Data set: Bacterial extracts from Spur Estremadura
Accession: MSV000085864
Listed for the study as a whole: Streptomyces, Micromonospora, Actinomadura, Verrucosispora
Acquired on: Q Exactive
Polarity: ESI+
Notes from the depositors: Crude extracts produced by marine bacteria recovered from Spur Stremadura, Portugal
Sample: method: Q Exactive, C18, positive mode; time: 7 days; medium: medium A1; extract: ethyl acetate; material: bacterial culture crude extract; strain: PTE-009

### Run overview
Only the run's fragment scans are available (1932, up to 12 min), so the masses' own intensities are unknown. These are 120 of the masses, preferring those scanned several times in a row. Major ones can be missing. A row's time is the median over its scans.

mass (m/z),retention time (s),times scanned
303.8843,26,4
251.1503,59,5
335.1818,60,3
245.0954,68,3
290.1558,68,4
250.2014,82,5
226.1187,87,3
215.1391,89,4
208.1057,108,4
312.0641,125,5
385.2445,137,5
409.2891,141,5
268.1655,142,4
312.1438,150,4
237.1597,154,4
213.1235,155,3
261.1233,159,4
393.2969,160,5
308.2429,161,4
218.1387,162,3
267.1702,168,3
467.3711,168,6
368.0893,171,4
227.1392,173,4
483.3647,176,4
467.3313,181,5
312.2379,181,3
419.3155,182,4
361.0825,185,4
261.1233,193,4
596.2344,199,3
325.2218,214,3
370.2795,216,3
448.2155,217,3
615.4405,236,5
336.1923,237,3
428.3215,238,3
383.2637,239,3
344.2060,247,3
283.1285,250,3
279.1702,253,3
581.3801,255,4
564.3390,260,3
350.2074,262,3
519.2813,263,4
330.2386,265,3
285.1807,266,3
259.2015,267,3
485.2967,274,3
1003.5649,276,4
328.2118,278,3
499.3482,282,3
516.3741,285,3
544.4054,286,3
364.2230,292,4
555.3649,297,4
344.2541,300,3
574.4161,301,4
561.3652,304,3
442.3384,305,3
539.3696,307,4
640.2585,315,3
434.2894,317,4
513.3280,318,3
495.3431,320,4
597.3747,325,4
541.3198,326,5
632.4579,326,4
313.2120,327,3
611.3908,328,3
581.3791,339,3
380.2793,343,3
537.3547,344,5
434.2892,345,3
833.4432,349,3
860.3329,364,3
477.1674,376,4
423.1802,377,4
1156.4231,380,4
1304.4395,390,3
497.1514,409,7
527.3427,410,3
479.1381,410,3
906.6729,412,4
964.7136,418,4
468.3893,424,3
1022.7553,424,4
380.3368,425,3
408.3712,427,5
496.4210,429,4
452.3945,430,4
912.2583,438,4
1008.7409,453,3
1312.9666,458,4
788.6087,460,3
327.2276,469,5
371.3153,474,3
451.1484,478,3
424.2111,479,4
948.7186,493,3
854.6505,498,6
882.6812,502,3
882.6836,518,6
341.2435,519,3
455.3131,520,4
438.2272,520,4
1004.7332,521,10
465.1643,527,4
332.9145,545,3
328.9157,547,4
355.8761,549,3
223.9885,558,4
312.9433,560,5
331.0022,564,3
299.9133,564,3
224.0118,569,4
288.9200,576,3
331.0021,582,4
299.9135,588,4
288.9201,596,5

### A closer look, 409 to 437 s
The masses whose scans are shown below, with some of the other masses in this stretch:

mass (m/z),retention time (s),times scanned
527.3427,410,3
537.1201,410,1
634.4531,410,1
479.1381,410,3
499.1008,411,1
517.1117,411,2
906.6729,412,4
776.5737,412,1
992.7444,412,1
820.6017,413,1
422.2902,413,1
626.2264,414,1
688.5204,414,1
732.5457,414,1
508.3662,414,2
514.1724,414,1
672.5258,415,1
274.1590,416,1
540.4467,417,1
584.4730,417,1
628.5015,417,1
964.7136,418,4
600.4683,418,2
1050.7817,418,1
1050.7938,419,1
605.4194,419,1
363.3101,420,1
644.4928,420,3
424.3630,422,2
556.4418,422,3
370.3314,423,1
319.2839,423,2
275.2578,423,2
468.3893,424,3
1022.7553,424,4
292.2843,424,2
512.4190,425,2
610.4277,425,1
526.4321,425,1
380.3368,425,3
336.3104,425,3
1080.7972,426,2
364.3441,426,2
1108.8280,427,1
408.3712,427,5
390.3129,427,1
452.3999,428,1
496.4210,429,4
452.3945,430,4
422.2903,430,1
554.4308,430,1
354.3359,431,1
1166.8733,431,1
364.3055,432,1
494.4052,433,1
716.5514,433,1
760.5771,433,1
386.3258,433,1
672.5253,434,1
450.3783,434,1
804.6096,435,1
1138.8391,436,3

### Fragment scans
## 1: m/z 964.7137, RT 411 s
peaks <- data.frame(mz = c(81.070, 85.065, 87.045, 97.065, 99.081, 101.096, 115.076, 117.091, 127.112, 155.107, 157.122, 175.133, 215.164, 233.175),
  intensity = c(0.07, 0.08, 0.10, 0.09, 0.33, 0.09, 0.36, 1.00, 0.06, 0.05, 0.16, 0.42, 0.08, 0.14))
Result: [M+NH4]+ of C48H98O17, probably CC(O)COC(C)COC(C)COC(C)COC(C)COC(C)COC(C)COC(C)COC(C)COC(C)COC(C)COC(C)COC(C)COC(C)COC(C)COC(C)CO.
Structure candidates for C48H98O17 [M+NH4]+, most likely first: CC(O)COC(C)COC(C)COC(C)COC(C)COC(C)COC(C)COC(C)COC(C)COC(C)COC(C)COC(C)COC(C)COC(C)COC(C)COC(C)CO: 0.71; OCCCOCCCOCCCOCCCOCCCOCCCOCCCOCCCOCCCOCCCOCCCOCCCOCCCOCCCOCCCOCCCO: 0.09; none of these: 0.20
Assigned peaks: m/z 81.070 C6H9+; m/z 85.065 C5H9O+; m/z 87.045 C4H7O2+; m/z 97.065 C6H9O+; m/z 99.081 C6H11O+; m/z 101.096 C6H13O+; m/z 115.076 C6H11O2+; m/z 117.091 C6H13O2+; m/z 127.112 C8H15O+; m/z 155.107 C9H15O2+; m/z 157.122 C9H17O2+; m/z 175.133 C9H19O3+; m/z 215.164 C12H23O3+; m/z 233.175 C12H25O4+

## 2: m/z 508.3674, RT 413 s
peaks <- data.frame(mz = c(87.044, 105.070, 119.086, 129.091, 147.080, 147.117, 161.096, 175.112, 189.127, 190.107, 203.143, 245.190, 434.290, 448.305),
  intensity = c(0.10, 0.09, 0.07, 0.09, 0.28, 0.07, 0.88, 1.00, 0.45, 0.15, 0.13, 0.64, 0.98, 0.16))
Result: Ion formula probably C27H51NNaO6+. Another ion of the same compound would help confirm this.
Assigned peaks: m/z 87.044 C4H7O2+; m/z 105.070 C8H9+; m/z 119.086 C9H11+; m/z 129.091 C7H13O2+; m/z 190.107 C8H16NO4+; m/z 434.290 C23H41NNaO5+ (loss of C4H10O); m/z 448.305 C24H43NNaO5+ (loss of C3H8O)

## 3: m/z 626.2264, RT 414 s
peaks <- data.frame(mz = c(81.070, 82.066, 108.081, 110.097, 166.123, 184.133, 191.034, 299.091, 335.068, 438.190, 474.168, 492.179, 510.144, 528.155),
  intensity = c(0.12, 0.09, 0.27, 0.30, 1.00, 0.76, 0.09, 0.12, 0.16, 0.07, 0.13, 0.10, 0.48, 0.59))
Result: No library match. Candidate ion formulas, none certain: C32H36NO12+ 0.09.

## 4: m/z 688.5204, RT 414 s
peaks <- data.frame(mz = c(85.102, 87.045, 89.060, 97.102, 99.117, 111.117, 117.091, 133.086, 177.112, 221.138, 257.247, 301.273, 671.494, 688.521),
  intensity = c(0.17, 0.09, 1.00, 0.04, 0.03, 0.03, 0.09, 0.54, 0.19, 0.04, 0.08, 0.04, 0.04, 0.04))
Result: Level 3: related to the [M+NH4]+ ion of Polidocanol, CCCCCCCCCCCCOCCOCCOCCOCCOCCOCCOCCOCCOCCO, with +C4H8O2 (+88.0524 Da). So [M+NH4]+ of C34H70O12.
Assigned peaks: m/z 85.102 C6H13+; m/z 87.045 C4H7O2+; m/z 89.060 C4H9O2+; m/z 97.102 C7H13+; m/z 99.117 C7H15+; m/z 111.117 C8H15+; m/z 117.091 C6H13O2+; m/z 133.086 C6H13O3+; m/z 177.112 C8H17O4+; m/z 221.138 C10H21O5+; m/z 257.247 C16H33O2+; m/z 301.273 C18H37O3+; m/z 671.494 C34H71O12+ (loss of NH3); m/z 688.521 C34H74NO12+ (precursor)

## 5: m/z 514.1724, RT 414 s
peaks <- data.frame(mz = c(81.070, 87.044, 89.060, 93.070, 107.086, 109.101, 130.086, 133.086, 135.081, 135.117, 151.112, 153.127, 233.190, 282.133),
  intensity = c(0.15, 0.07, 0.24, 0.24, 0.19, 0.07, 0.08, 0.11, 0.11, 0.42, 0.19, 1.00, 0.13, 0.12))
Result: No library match. Candidate ion formulas, none certain: C26H28NO10+ 0.29; C19H32NO15+ 0.10. Fragments with one fitting formula: 89.060 C4H9O2+, 87.044 C4H7O2+. Commonly read as 89.060 (polyethylene glycol unit), though other structures fit.

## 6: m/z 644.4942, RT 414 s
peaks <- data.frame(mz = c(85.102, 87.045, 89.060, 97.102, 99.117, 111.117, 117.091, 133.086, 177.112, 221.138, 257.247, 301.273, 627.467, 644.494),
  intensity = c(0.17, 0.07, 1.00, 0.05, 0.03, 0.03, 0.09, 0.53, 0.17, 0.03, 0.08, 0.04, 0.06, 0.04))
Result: Tentatively CCCCCCCCCCCCOCCOCCOCCOCCOCCOCCOCCOCCOCCOCCO or a related isomer (C32H66O11, [M+NH4]+). Likely class: Organooxygen compounds.
Assigned peaks: m/z 85.102 C6H13+; m/z 87.045 C4H7O2+; m/z 89.060 C4H9O2+; m/z 97.102 C7H13+; m/z 117.091 C6H13O2+; m/z 133.086 C6H13O3+; m/z 177.112 C8H17O4+; m/z 257.247 C16H33O2+; m/z 301.273 C18H37O3+; m/z 627.467 C32H67O11+ (loss of NH3); m/z 644.494 C32H70NO11+ (precursor)

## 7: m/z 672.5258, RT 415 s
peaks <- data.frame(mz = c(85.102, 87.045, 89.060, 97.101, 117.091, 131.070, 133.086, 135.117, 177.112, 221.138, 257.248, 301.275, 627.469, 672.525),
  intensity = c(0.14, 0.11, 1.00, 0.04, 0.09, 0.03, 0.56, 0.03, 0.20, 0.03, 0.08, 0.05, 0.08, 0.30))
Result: Ion C34H74NO11+, likely [M+NH4]+ of C34H70O11; structure open.
Structure candidates for C34H70O11 [M+NH4]+, most likely first: CCCCCCCCCCCCCCOCCOCCOCCOCCOCCOCCOCCOCCOCCOCCO: 0.28; CCCCCCCCCCCCC(C)OCCOCCOCCOCCOCCOCCOCCOCCOCCOCCO (in silico): 0.05; none of these: 0.67
Assigned peaks: m/z 85.102 C6H13+; m/z 87.045 C4H7O2+; m/z 89.060 C4H9O2+; m/z 97.101 C7H13+; m/z 117.091 C6H13O2+; m/z 133.086 C6H13O3+; m/z 177.112 C8H17O4+; m/z 257.248 C16H33O2+; m/z 301.275 C18H37O3+; m/z 627.469 C32H67O11+ (loss of C2H7N); m/z 672.525 C34H74NO11+ (precursor)

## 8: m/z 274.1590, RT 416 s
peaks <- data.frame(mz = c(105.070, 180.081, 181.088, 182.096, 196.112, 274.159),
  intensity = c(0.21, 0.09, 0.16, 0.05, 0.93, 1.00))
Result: Ion C20H20N+, likely [M+H]+ of C20H19N; structure open.
Structure candidates for C20H19N [M+H]+, most likely first: N-phenyl-2-(1-phenylethyl)aniline, CC(c1ccccc1)c1ccccc1Nc1ccccc1: 0.43; CC(c1ccccc1)c1cccc(-c2ccccc2)c1N (in silico): 0.08; none of these: 0.49
Assigned peaks: m/z 105.070 C8H9+ (loss of C12H11N); m/z 180.081 C13H10N+ (loss of C7H10); m/z 182.096 C13H12N+ (loss of C7H8); m/z 196.112 C14H14N+ (loss of C6H6); m/z 274.159 C20H20N+ (precursor)

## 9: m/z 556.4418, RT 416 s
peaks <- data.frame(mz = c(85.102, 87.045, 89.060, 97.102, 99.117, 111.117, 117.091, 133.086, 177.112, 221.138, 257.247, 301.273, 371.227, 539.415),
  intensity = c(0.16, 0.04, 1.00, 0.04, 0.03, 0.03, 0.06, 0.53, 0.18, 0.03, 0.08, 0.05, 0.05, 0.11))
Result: Tentatively Octaethylene glycol monododecyl ether, CCCCCCCCCCCCOCCOCCOCCOCCOCCOCCOCCOCCO or a related isomer (C28H58O9, [M+NH4]+).
Assigned peaks: m/z 85.102 C6H13+; m/z 89.060 C4H9O2+; m/z 117.091 C6H13O2+; m/z 133.086 C6H13O3+; m/z 177.112 C8H17O4+; m/z 257.247 C16H33O2+; m/z 301.273 C18H37O3+; m/z 371.227 C16H35O9+ (loss of C12H27N); m/z 539.415 C28H59O9+ (loss of NH3)

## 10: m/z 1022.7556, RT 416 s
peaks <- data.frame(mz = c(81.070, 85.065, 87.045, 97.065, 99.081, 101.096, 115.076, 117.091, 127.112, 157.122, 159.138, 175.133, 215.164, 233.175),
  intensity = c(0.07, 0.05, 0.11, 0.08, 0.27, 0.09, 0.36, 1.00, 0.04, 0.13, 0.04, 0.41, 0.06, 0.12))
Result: [M+NH4]+ of C51H104O18; best candidate, uncertain: CC(O)COC(C)COC(C)COC(C)COC(C)COC(C)COC(C)COC(C)COC(C)COC(C)COC(C)COC(C)COC(C)COC(C)COC(C)COC(C)COC(C)CO.
Structure candidates for C51H104O18 [M+NH4]+, most likely first: CC(O)COC(C)COC(C)COC(C)COC(C)COC(C)COC(C)COC(C)COC(C)COC(C)COC(C)COC(C)COC(C)COC(C)COC(C)COC(C)COC(C)CO: 0.60; none of these: 0.40
Assigned peaks: m/z 81.070 C6H9+; m/z 85.065 C5H9O+; m/z 87.045 C4H7O2+; m/z 97.065 C6H9O+; m/z 99.081 C6H11O+; m/z 101.096 C6H13O+; m/z 115.076 C6H11O2+; m/z 117.091 C6H13O2+; m/z 157.122 C9H17O2+; m/z 159.138 C9H19O2+; m/z 175.133 C9H19O3+; m/z 215.164 C12H23O3+; m/z 233.175 C12H25O4+

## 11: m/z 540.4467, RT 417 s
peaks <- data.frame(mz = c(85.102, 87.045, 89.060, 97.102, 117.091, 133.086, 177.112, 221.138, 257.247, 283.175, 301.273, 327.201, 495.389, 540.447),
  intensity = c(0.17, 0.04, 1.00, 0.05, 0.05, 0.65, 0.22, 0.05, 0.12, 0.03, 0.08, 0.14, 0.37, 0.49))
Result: Tentatively CCCCCCCCCCCCCCOCCOCCOCCOCCOCCOCCOCCO or a related isomer (C28H58O8, [M+NH4]+).
Assigned peaks: m/z 85.102 C6H13+; m/z 87.045 C4H7O2+; m/z 97.102 C7H13+; m/z 117.091 C6H13O2+; m/z 257.247 C16H33O2+; m/z 327.201 C14H31O8+; m/z 495.389 C26H55O8+ (loss of C2H7N); m/z 540.447 C28H62NO8+ (precursor)

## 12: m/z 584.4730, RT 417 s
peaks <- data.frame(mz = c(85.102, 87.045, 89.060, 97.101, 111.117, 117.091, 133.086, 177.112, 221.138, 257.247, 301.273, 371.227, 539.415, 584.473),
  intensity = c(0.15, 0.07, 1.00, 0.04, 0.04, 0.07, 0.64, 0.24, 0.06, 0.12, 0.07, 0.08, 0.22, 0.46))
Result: Tentatively CCCCCCCCCCCCCCOCCOCCOCCOCCOCCOCCOCCOCCO or a related isomer (C30H62O9, [M+NH4]+).
Assigned peaks: m/z 85.102 C6H13+; m/z 87.045 C4H7O2+; m/z 89.060 C4H9O2+; m/z 117.091 C6H13O2+; m/z 133.086 C6H13O3+; m/z 177.112 C8H17O4+; m/z 221.138 C10H21O5+; m/z 257.247 C16H33O2+; m/z 301.273 C18H37O3+; m/z 371.227 C16H35O9+; m/z 539.415 C28H59O9+ (loss of C2H7N); m/z 584.473 C30H66NO9+ (precursor)

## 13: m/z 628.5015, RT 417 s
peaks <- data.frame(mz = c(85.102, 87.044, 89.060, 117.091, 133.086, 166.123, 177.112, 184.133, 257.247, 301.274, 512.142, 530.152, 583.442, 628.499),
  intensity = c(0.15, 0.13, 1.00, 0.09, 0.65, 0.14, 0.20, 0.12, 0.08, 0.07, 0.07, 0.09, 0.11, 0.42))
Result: Composition C32H70NO10+; not identified further.
Assigned peaks: m/z 85.102 C6H13+; m/z 87.044 C4H7O2+; m/z 89.060 C4H9O2+; m/z 117.091 C6H13O2+; m/z 133.086 C6H13O3+; m/z 166.123 C10H16NO+; m/z 177.112 C8H17O4+; m/z 184.133 C10H18NO2+; m/z 257.247 C16H33O2+; m/z 301.274 C18H37O3+; m/z 583.442 C30H63O10+ (loss of C2H7N); m/z 628.499 C32H70NO10+ (precursor)

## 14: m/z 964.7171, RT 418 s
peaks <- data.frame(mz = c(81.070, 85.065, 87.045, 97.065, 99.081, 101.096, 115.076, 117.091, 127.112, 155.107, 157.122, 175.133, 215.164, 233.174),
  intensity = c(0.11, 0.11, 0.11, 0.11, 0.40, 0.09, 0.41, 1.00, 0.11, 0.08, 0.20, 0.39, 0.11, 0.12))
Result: [M+NH4]+ of C48H98O17, probably CC(O)COC(C)COC(C)COC(C)COC(C)COC(C)COC(C)COC(C)COC(C)COC(C)COC(C)COC(C)COC(C)COC(C)COC(C)COC(C)CO. Likely class: Organooxygen compounds.
Structure candidates for C48H98O17 [M+NH4]+, most likely first: CC(O)COC(C)COC(C)COC(C)COC(C)COC(C)COC(C)COC(C)COC(C)COC(C)COC(C)COC(C)COC(C)COC(C)COC(C)COC(C)CO: 0.71; OCCCOCCCOCCCOCCCOCCCOCCCOCCCOCCCOCCCOCCCOCCCOCCCOCCCOCCCOCCCOCCCO: 0.09; none of these: 0.20
Assigned peaks: m/z 81.070 C6H9+; m/z 85.065 C5H9O+; m/z 87.045 C4H7O2+; m/z 97.065 C6H9O+; m/z 99.081 C6H11O+; m/z 101.096 C6H13O+; m/z 115.076 C6H11O2+; m/z 117.091 C6H13O2+; m/z 127.112 C8H15O+; m/z 155.107 C9H15O2+; m/z 157.122 C9H17O2+; m/z 175.133 C9H19O3+; m/z 215.164 C12H23O3+; m/z 233.174 C12H25O4+

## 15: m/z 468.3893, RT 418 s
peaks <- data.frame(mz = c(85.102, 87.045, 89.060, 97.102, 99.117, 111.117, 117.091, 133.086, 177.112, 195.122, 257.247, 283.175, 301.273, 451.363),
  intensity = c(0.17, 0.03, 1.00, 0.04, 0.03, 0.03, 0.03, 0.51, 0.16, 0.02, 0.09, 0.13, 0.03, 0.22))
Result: Ion C24H54NO7+, likely [M+NH4]+ of C24H50O7; structure open.
Structure candidates for C24H50O7 [M+NH4]+, most likely first: Hexaethylene glycol monododecyl ether, CCCCCCCCCCCCOCCOCCOCCOCCOCCOCCO: 0.38; CCCCCCCCCCC(C)OCCOCCOCCOCCOCCOCCO (in silico): 0.05; none of these: 0.57
Assigned peaks: m/z 85.102 C6H13+; m/z 97.102 C7H13+; m/z 257.247 C16H33O2+; m/z 283.175 C12H27O7+ (loss of C12H27N); m/z 451.363 C24H51O7+ (loss of NH3)

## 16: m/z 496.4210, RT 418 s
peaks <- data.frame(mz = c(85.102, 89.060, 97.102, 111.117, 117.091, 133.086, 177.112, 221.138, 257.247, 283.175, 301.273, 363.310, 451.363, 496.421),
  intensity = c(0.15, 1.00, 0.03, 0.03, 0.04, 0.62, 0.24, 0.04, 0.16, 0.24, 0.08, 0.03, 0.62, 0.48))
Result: Tentatively 3,6,9,12,15,18-Hexaoxadotriacontan-1-ol, CCCCCCCCCCCCCCOCCOCCOCCOCCOCCOCCO or a related isomer (C26H54O7, [M+NH4]+).
Assigned peaks: m/z 85.102 C6H13+; m/z 117.091 C6H13O2+; m/z 257.247 C16H33O2+; m/z 283.175 C12H27O7+; m/z 451.363 C24H51O7+ (loss of C2H7N); m/z 496.421 C26H58NO7+ (precursor)

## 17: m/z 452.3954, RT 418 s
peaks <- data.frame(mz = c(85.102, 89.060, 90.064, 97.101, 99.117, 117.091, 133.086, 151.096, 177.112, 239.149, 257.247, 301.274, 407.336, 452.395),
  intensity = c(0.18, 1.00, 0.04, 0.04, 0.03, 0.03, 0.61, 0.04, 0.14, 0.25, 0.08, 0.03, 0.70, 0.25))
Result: Tentatively CCCCCCCCCCCCCCOCCOCCOCCOCCOCCO or a related isomer (C24H50O6, [M+NH4]+).
Assigned peaks: m/z 85.102 C6H13+; m/z 97.101 C7H13+; m/z 239.149 C10H23O6+; m/z 407.336 C22H47O6+ (loss of C2H7N); m/z 452.395 C24H54NO6+ (precursor)

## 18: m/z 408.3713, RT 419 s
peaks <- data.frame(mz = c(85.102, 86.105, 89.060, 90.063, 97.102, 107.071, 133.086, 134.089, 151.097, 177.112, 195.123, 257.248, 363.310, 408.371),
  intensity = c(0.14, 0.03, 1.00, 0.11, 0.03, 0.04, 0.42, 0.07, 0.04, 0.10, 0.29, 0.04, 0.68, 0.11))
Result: Tentatively 2-[2-[2-(2-tetradecoxyethoxy)ethoxy]ethoxy]ethanol, CCCCCCCCCCCCCCOCCOCCOCCOCCO or a related isomer (C22H46O5, [M+NH4]+).
Assigned peaks: m/z 85.102 C6H13+; m/z 151.097 C6H15O4+; m/z 195.123 C8H19O5+; m/z 363.310 C20H43O5+ (loss of C2H7N); m/z 408.371 C22H50NO5+ (precursor)

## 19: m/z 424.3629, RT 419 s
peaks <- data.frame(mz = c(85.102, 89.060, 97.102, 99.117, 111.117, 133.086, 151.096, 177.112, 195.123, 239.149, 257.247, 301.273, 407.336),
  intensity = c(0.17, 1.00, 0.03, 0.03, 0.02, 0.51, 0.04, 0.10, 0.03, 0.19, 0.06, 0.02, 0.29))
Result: Tentatively Laureth-5, CCCCCCCCCCCCOCCOCCOCCOCCOCCO or a related isomer (C22H46O6, [M+NH4]+).
Assigned peaks: m/z 85.102 C6H13+; m/z 239.149 C10H23O6+ (loss of C12H27N); m/z 407.336 C22H47O6+ (loss of NH3)

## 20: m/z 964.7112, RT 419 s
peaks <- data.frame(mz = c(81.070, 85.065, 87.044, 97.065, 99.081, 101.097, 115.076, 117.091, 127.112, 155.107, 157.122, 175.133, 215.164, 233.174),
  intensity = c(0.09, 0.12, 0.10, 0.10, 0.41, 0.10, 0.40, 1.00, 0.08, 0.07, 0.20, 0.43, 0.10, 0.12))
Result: [M+NH4]+ of C48H98O17, probably CC(O)COC(C)COC(C)COC(C)COC(C)COC(C)COC(C)COC(C)COC(C)COC(C)COC(C)COC(C)COC(C)COC(C)COC(C)COC(C)CO. Likely class: Organooxygen compounds.
Structure candidates for C48H98O17 [M+NH4]+, most likely first: CC(O)COC(C)COC(C)COC(C)COC(C)COC(C)COC(C)COC(C)COC(C)COC(C)COC(C)COC(C)COC(C)COC(C)COC(C)COC(C)CO: 0.71; OCCCOCCCOCCCOCCCOCCCOCCCOCCCOCCCOCCCOCCCOCCCOCCCOCCCOCCCOCCCOCCCO: 0.09; none of these: 0.20
Assigned peaks: m/z 81.070 C6H9+; m/z 85.065 C5H9O+; m/z 87.044 C4H7O2+; m/z 97.065 C6H9O+; m/z 99.081 C6H11O+; m/z 101.097 C6H13O+; m/z 115.076 C6H11O2+; m/z 117.091 C6H13O2+; m/z 127.112 C8H15O+; m/z 155.107 C9H15O2+; m/z 157.122 C9H17O2+; m/z 175.133 C9H19O3+; m/z 215.164 C12H23O3+; m/z 233.174 C12H25O4+

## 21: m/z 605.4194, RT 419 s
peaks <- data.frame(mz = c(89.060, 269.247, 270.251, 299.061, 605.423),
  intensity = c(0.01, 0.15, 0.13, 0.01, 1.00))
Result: Ion C30H62NaO10+, likely [M+Na]+ of C30H62O10; structure open. Another ion of the same compound would help confirm this.
Assigned peaks: m/z 89.060 C4H9O2+; m/z 269.247 C17H33O2+; m/z 605.423 C30H62NaO10+ (precursor)

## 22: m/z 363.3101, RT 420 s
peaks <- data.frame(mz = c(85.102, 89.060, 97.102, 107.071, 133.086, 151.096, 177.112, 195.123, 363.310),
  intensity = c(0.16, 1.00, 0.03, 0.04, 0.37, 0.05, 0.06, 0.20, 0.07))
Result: Composition C20H43O5+; not identified further.
Assigned peaks: m/z 85.102 C6H13+; m/z 107.071 C4H11O3+; m/z 151.096 C6H15O4+; m/z 195.123 C8H19O5+ (loss of C12H24); m/z 363.310 C20H43O5+ (precursor)

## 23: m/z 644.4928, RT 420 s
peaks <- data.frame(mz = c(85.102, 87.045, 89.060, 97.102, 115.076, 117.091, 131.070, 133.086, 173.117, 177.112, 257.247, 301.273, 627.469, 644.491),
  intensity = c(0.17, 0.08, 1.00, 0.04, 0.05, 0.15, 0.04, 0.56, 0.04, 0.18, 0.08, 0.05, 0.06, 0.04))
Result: Tentatively CCCCCCCCCCCCOCCOCCOCCOCCOCCOCCOCCOCCOCCOCCO or a related isomer (C32H66O11, [M+NH4]+).
Assigned peaks: m/z 85.102 C6H13+; m/z 87.045 C4H7O2+; m/z 89.060 C4H9O2+; m/z 97.102 C7H13+; m/z 115.076 C6H11O2+; m/z 117.091 C6H13O2+; m/z 133.086 C6H13O3+; m/z 177.112 C8H17O4+; m/z 257.247 C16H33O2+; m/z 301.273 C18H37O3+; m/z 627.469 C32H67O11+ (loss of NH3); m/z 644.491 C32H70NO11+ (precursor)

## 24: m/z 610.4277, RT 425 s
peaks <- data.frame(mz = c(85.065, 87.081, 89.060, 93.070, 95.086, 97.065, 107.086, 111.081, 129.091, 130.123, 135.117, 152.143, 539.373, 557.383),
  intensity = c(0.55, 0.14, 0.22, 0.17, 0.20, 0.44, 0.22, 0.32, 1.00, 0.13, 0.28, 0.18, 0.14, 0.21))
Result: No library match. No confident formula. Fragments with one fitting formula: 89.060 C4H9O2+. Commonly read as 89.060 (polyethylene glycol unit), though other structures fit.

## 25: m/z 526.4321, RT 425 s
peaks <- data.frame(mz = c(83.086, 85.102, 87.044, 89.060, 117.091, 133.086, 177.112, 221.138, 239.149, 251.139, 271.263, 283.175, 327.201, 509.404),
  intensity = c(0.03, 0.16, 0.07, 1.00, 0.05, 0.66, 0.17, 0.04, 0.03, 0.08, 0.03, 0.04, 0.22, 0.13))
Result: Ion C27H60NO8+, likely [M+NH4]+ of C27H56O8; structure open.
Structure candidates for C27H56O8 [M+NH4]+, most likely first: CCCCCCCCCCCCCOCCOCCOCCOCCOCCOCCOCCO: 0.19; CCCCCCCCCCCC(C)OCCOCCOCCOCCOCCOCCOCCO (in silico): 0.10; none of these: 0.71
Assigned peaks: m/z 85.102 C6H13+; m/z 87.044 C4H7O2+; m/z 117.091 C6H13O2+; m/z 283.175 C12H27O7+; m/z 327.201 C14H31O8+ (loss of C13H29N); m/z 509.404 C27H57O8+ (loss of NH3)

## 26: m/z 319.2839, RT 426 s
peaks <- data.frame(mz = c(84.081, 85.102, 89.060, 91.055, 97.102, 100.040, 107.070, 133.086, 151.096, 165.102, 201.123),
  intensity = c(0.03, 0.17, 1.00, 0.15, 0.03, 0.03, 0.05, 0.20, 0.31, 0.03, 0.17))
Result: Tentative: Triethylene Glycol Monododecyl Ether (C18H38O4, [M+H]+), CCCCCCCCCCCCOCCOCCOCCO, or a close isomer. Branching and double-bond position are not determined by this spectrum.
Assigned peaks: m/z 85.102 C6H13+; m/z 97.102 C7H13+; m/z 107.070 C4H11O3+; m/z 151.096 C6H15O4+ (loss of C12H24)

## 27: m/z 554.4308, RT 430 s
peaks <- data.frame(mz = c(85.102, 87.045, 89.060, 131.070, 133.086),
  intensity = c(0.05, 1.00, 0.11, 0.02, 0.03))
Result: Tentatively CCCCCCCCCCCCOCCOCCOCCOCCOCCOCCOCCOC(C)=O or a related isomer (C28H56O9, [M+NH4]+). Likely class: Carboxylic acids and derivatives.
Assigned peaks: m/z 85.102 C6H13+; m/z 87.045 C4H7O2+; m/z 89.060 C4H9O2+

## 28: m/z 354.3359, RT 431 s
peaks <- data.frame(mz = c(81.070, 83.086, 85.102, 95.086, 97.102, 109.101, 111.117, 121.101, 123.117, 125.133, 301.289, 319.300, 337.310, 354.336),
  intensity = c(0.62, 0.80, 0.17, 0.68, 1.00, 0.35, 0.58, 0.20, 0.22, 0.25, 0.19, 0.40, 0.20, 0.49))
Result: Level 3: related to the [M+H]+ ion of a known compound, NCCCCCCCCCCCCCCCC(=O)C1CCCCC1, with +O (+15.9949 Da). So [M+H]+ of C22H43NO2. Treat the relationship as a lead only.
Assigned peaks: m/z 81.070 C6H9+; m/z 83.086 C6H11+; m/z 85.102 C6H13+; m/z 95.086 C7H11+; m/z 97.102 C7H13+; m/z 109.101 C8H13+; m/z 111.117 C8H15+; m/z 121.101 C9H13+; m/z 123.117 C9H15+; m/z 125.133 C9H17+; m/z 319.300 C22H39O+ (loss of H2O + NH3); m/z 337.310 C22H41O2+ (loss of NH3); m/z 354.336 C22H44NO2+ (precursor)

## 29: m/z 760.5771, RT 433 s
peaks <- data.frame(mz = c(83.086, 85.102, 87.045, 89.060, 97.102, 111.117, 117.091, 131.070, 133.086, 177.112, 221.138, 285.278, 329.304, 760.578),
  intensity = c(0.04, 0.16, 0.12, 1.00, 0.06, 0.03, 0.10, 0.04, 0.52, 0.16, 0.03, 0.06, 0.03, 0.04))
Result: Ion C38H82NO13+, likely [M+NH4]+ of C38H78O13; structure open. Likely class: Organooxygen compounds.
Assigned peaks: m/z 83.086 C6H11+; m/z 85.102 C6H13+; m/z 87.045 C4H7O2+; m/z 89.060 C4H9O2+; m/z 97.102 C7H13+; m/z 117.091 C6H13O2+; m/z 133.086 C6H13O3+; m/z 177.112 C8H17O4+; m/z 285.278 C18H37O2+; m/z 760.578 C38H82NO13+ (precursor)

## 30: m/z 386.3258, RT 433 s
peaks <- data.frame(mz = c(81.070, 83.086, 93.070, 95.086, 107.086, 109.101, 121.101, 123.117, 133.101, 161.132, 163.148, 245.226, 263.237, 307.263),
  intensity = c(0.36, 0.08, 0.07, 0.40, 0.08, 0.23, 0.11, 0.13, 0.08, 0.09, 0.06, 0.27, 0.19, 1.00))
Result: Ion C22H44NO4+, likely [M+NH4]+ of C22H40O4; structure open. Likely class: Fatty Acyls.
Structure candidates for C22H40O4 [M+NH4]+, most likely first: 2-(2-hydroxyethoxy)ethyl (9Z,12Z)-octadeca-9,12-dienoate, CCCCCC=CCC=CCCCCCCCC(=O)OCCOCCO: 0.49; none of these: 0.51
Assigned peaks: m/z 81.070 C6H9+; m/z 83.086 C6H11+; m/z 93.070 C7H9+; m/z 95.086 C7H11+; m/z 107.086 C8H11+; m/z 109.101 C8H13+; m/z 121.101 C9H13+; m/z 123.117 C9H15+; m/z 133.101 C10H13+; m/z 161.132 C12H17+; m/z 163.148 C12H19+; m/z 307.263 C20H35O2+

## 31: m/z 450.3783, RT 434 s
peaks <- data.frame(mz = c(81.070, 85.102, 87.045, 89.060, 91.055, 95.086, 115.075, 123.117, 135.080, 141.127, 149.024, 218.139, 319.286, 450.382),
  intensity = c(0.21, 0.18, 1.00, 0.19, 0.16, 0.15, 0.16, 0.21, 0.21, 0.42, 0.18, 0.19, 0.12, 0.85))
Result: Ion formula probably C24H52NO6+. Another ion of the same compound would help confirm this.
Assigned peaks: m/z 81.070 C6H9+; m/z 85.102 C6H13+; m/z 87.045 C4H7O2+; m/z 91.055 C7H7+; m/z 95.086 C7H11+; m/z 115.075 C6H11O2+; m/z 123.117 C9H15+; m/z 135.080 C9H11O+; m/z 141.127 C9H17O+; m/z 218.139 C10H20NO4+; m/z 319.286 C18H39O4+ (loss of C6H13NO2); m/z 450.382 C24H52NO6+ (precursor)

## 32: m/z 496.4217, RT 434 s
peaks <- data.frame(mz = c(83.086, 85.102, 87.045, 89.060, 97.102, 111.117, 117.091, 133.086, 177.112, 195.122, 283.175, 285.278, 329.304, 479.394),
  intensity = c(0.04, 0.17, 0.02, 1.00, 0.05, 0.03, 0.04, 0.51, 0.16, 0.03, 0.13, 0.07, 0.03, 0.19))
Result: Tentatively 3,6,9,12,15,18-Hexaoxadotriacontan-1-ol, CCCCCCCCCCCCCCOCCOCCOCCOCCOCCOCCO or a related isomer (C26H54O7, [M+NH4]+). Likely class: Organooxygen compounds.
Assigned peaks: m/z 85.102 C6H13+; m/z 97.102 C7H13+; m/z 283.175 C12H27O7+; m/z 479.394 C26H55O7+ (loss of NH3)

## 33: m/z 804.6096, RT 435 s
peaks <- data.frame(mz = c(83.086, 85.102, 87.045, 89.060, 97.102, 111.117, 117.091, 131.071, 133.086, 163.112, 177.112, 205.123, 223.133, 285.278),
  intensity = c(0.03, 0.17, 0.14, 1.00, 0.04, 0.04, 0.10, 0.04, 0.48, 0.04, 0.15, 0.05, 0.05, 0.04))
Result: Ion C40H86NO14+, likely [M+NH4]+ of C40H82O14; structure open. Likely class: Organooxygen compounds.
Structure candidates for C40H82O14 [M+NH4]+, most likely first: CCCCCCCCCCCCCCOCCOCCOCCOCCOCCOCCOCCOCCOCCOCCOCCOCCOCCO: 0.49; none of these: 0.51
Assigned peaks: m/z 85.102 C6H13+; m/z 87.045 C4H7O2+; m/z 89.060 C4H9O2+; m/z 97.102 C7H13+; m/z 117.091 C6H13O2+; m/z 133.086 C6H13O3+; m/z 177.112 C8H17O4+; m/z 205.123 C13H17O2+; m/z 223.133 C13H19O3+; m/z 285.278 C18H37O2+

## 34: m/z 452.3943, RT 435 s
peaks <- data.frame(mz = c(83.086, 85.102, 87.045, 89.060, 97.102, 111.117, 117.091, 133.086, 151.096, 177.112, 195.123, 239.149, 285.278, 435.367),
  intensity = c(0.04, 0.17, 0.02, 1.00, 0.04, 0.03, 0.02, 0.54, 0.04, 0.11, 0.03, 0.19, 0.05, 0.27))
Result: Tentatively CCCCCCCCCCCCCCOCCOCCOCCOCCOCCO or a related isomer (C24H50O6, [M+NH4]+).
Assigned peaks: m/z 85.102 C6H13+; m/z 97.102 C7H13+; m/z 151.096 C6H15O4+; m/z 239.149 C10H23O6+; m/z 435.367 C24H51O6+ (loss of NH3)

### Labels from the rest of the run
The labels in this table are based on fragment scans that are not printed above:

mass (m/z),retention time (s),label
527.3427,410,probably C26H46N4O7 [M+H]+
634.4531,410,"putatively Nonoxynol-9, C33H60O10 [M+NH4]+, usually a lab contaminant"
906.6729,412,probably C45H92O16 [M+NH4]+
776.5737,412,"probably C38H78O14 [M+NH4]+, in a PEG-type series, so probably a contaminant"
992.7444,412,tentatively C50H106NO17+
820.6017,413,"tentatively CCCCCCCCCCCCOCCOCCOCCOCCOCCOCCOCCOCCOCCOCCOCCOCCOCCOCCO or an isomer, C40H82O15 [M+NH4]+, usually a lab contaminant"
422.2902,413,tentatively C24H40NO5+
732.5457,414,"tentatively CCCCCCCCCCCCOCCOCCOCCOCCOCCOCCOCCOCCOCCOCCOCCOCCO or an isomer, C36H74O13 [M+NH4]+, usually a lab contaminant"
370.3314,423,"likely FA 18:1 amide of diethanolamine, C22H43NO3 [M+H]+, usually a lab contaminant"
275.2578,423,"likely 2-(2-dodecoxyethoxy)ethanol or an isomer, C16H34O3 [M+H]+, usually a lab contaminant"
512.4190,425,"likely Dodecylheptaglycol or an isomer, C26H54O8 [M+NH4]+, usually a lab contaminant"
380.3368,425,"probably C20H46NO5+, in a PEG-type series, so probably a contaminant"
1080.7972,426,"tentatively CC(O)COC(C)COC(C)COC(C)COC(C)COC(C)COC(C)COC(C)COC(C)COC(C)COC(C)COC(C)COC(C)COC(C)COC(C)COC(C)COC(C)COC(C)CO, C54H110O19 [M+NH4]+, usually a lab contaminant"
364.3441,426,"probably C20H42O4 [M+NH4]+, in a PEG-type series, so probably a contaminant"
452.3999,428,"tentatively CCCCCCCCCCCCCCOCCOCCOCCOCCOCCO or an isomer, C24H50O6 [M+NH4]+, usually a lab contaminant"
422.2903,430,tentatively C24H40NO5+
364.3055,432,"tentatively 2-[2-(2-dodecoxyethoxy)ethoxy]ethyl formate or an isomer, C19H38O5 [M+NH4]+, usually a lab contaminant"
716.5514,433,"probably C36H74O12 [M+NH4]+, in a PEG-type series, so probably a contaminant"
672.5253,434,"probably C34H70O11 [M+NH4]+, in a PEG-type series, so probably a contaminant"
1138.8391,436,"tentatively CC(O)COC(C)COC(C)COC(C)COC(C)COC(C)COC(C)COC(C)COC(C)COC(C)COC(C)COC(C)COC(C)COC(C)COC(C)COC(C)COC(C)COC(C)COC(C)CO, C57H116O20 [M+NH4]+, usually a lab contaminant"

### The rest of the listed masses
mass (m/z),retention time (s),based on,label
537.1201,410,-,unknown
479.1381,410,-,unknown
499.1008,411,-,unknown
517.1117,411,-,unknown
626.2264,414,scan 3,unknown
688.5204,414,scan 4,"probably C34H70O12 [M+NH4]+, in a PEG-type series, so probably a contaminant"
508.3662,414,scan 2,tentatively C27H51NNaO6+
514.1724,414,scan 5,unknown
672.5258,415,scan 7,"probably C34H70O11 [M+NH4]+, in a PEG-type series, so probably a contaminant"
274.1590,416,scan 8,probably C20H19N [M+H]+
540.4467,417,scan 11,"tentatively CCCCCCCCCCCCCCOCCOCCOCCOCCOCCOCCOCCO or an isomer, C28H58O8 [M+NH4]+, usually a lab contaminant"
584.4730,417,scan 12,"tentatively CCCCCCCCCCCCCCOCCOCCOCCOCCOCCOCCOCCOCCO or an isomer, C30H62O9 [M+NH4]+, usually a lab contaminant"
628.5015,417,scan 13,"C32H70NO10+, in a PEG-type series, so probably a contaminant"
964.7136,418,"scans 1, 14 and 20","likely CC(O)COC(C)COC(C)COC(C)COC(C)COC(C)COC(C)COC(C)COC(C)COC(C)COC(C)COC(C)COC(C)COC(C)COC(C)COC(C)CO, C48H98O17 [M+NH4]+, usually a lab contaminant"
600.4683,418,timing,probably [M+NH4]+ of the molecule that gives 605.4194 (C30H62O10)
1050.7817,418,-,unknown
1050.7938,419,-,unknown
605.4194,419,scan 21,probably C30H62O10 [M+Na]+
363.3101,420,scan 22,C20H43O5+
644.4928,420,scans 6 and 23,"tentatively CCCCCCCCCCCCOCCOCCOCCOCCOCCOCCOCCOCCOCCOCCO or an isomer, C32H66O11 [M+NH4]+, usually a lab contaminant"
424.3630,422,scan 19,"tentatively Laureth-5 or an isomer, C22H46O6 [M+NH4]+, usually a lab contaminant"
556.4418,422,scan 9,"tentatively Octaethylene glycol monododecyl ether or an isomer, C28H58O9 [M+NH4]+, usually a lab contaminant"
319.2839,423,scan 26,"tentatively Triethylene Glycol Monododecyl Ether or an isomer, C18H38O4 [M+H]+, usually a lab contaminant"
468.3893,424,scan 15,"probably C24H50O7 [M+NH4]+, in a PEG-type series, so probably a contaminant"
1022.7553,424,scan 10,"tentatively CC(O)COC(C)COC(C)COC(C)COC(C)COC(C)COC(C)COC(C)COC(C)COC(C)COC(C)COC(C)COC(C)COC(C)COC(C)COC(C)COC(C)CO, C51H104O18 [M+NH4]+, usually a lab contaminant"
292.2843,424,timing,"probably [M+NH4]+ of the molecule that gives 275.2578 (likely 2-(2-dodecoxyethoxy)ethanol or an isomer), usually a lab contaminant"
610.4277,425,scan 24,unknown
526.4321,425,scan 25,probably C27H56O8 [M+NH4]+
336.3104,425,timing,"probably [M+NH4]+ of the molecule that gives 319.2839 (tentatively Triethylene Glycol Monododecyl Ether or an isomer), usually a lab contaminant"
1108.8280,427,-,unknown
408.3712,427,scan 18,"tentatively 2-[2-[2-(2-tetradecoxyethoxy)ethoxy]ethoxy]ethanol or an isomer, C22H46O5 [M+NH4]+, usually a lab contaminant"
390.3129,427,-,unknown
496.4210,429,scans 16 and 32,"tentatively 3,6,9,12,15,18-Hexaoxadotriacontan-1-ol or an isomer, C26H54O7 [M+NH4]+, usually a lab contaminant"
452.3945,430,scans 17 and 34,"tentatively CCCCCCCCCCCCCCOCCOCCOCCOCCOCCO or an isomer, C24H50O6 [M+NH4]+, usually a lab contaminant"
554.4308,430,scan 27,"tentatively CCCCCCCCCCCCOCCOCCOCCOCCOCCOCCOCCOC(C)=O or an isomer, C28H56O9 [M+NH4]+, usually a lab contaminant"
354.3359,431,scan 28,probably C22H43NO2 [M+H]+
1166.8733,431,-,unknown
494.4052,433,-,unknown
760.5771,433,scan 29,"probably C38H78O13 [M+NH4]+, in a PEG-type series, so probably a contaminant"
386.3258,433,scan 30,probably C22H40O4 [M+NH4]+
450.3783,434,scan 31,tentatively C24H52NO6+
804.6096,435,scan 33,probably C40H82O14 [M+NH4]+

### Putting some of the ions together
- At 419 s, 2 masses probably come from one molecule, C30H62O10: 605.4194 [M+Na]+ and 600.4683 [M+NH4]+.
- At 423 s, 2 masses probably come from one molecule, tentatively Triethylene Glycol Monododecyl Ether or an isomer (C18H38O4), usually a lab contaminant: 319.2839 [M+H]+ and 336.3104 [M+NH4]+.
- At 423 s, 2 masses probably come from one molecule, likely 2-(2-dodecoxyethoxy)ethanol or an isomer (C16H34O3), usually a lab contaminant: 275.2578 [M+H]+ and 292.2843 [M+NH4]+.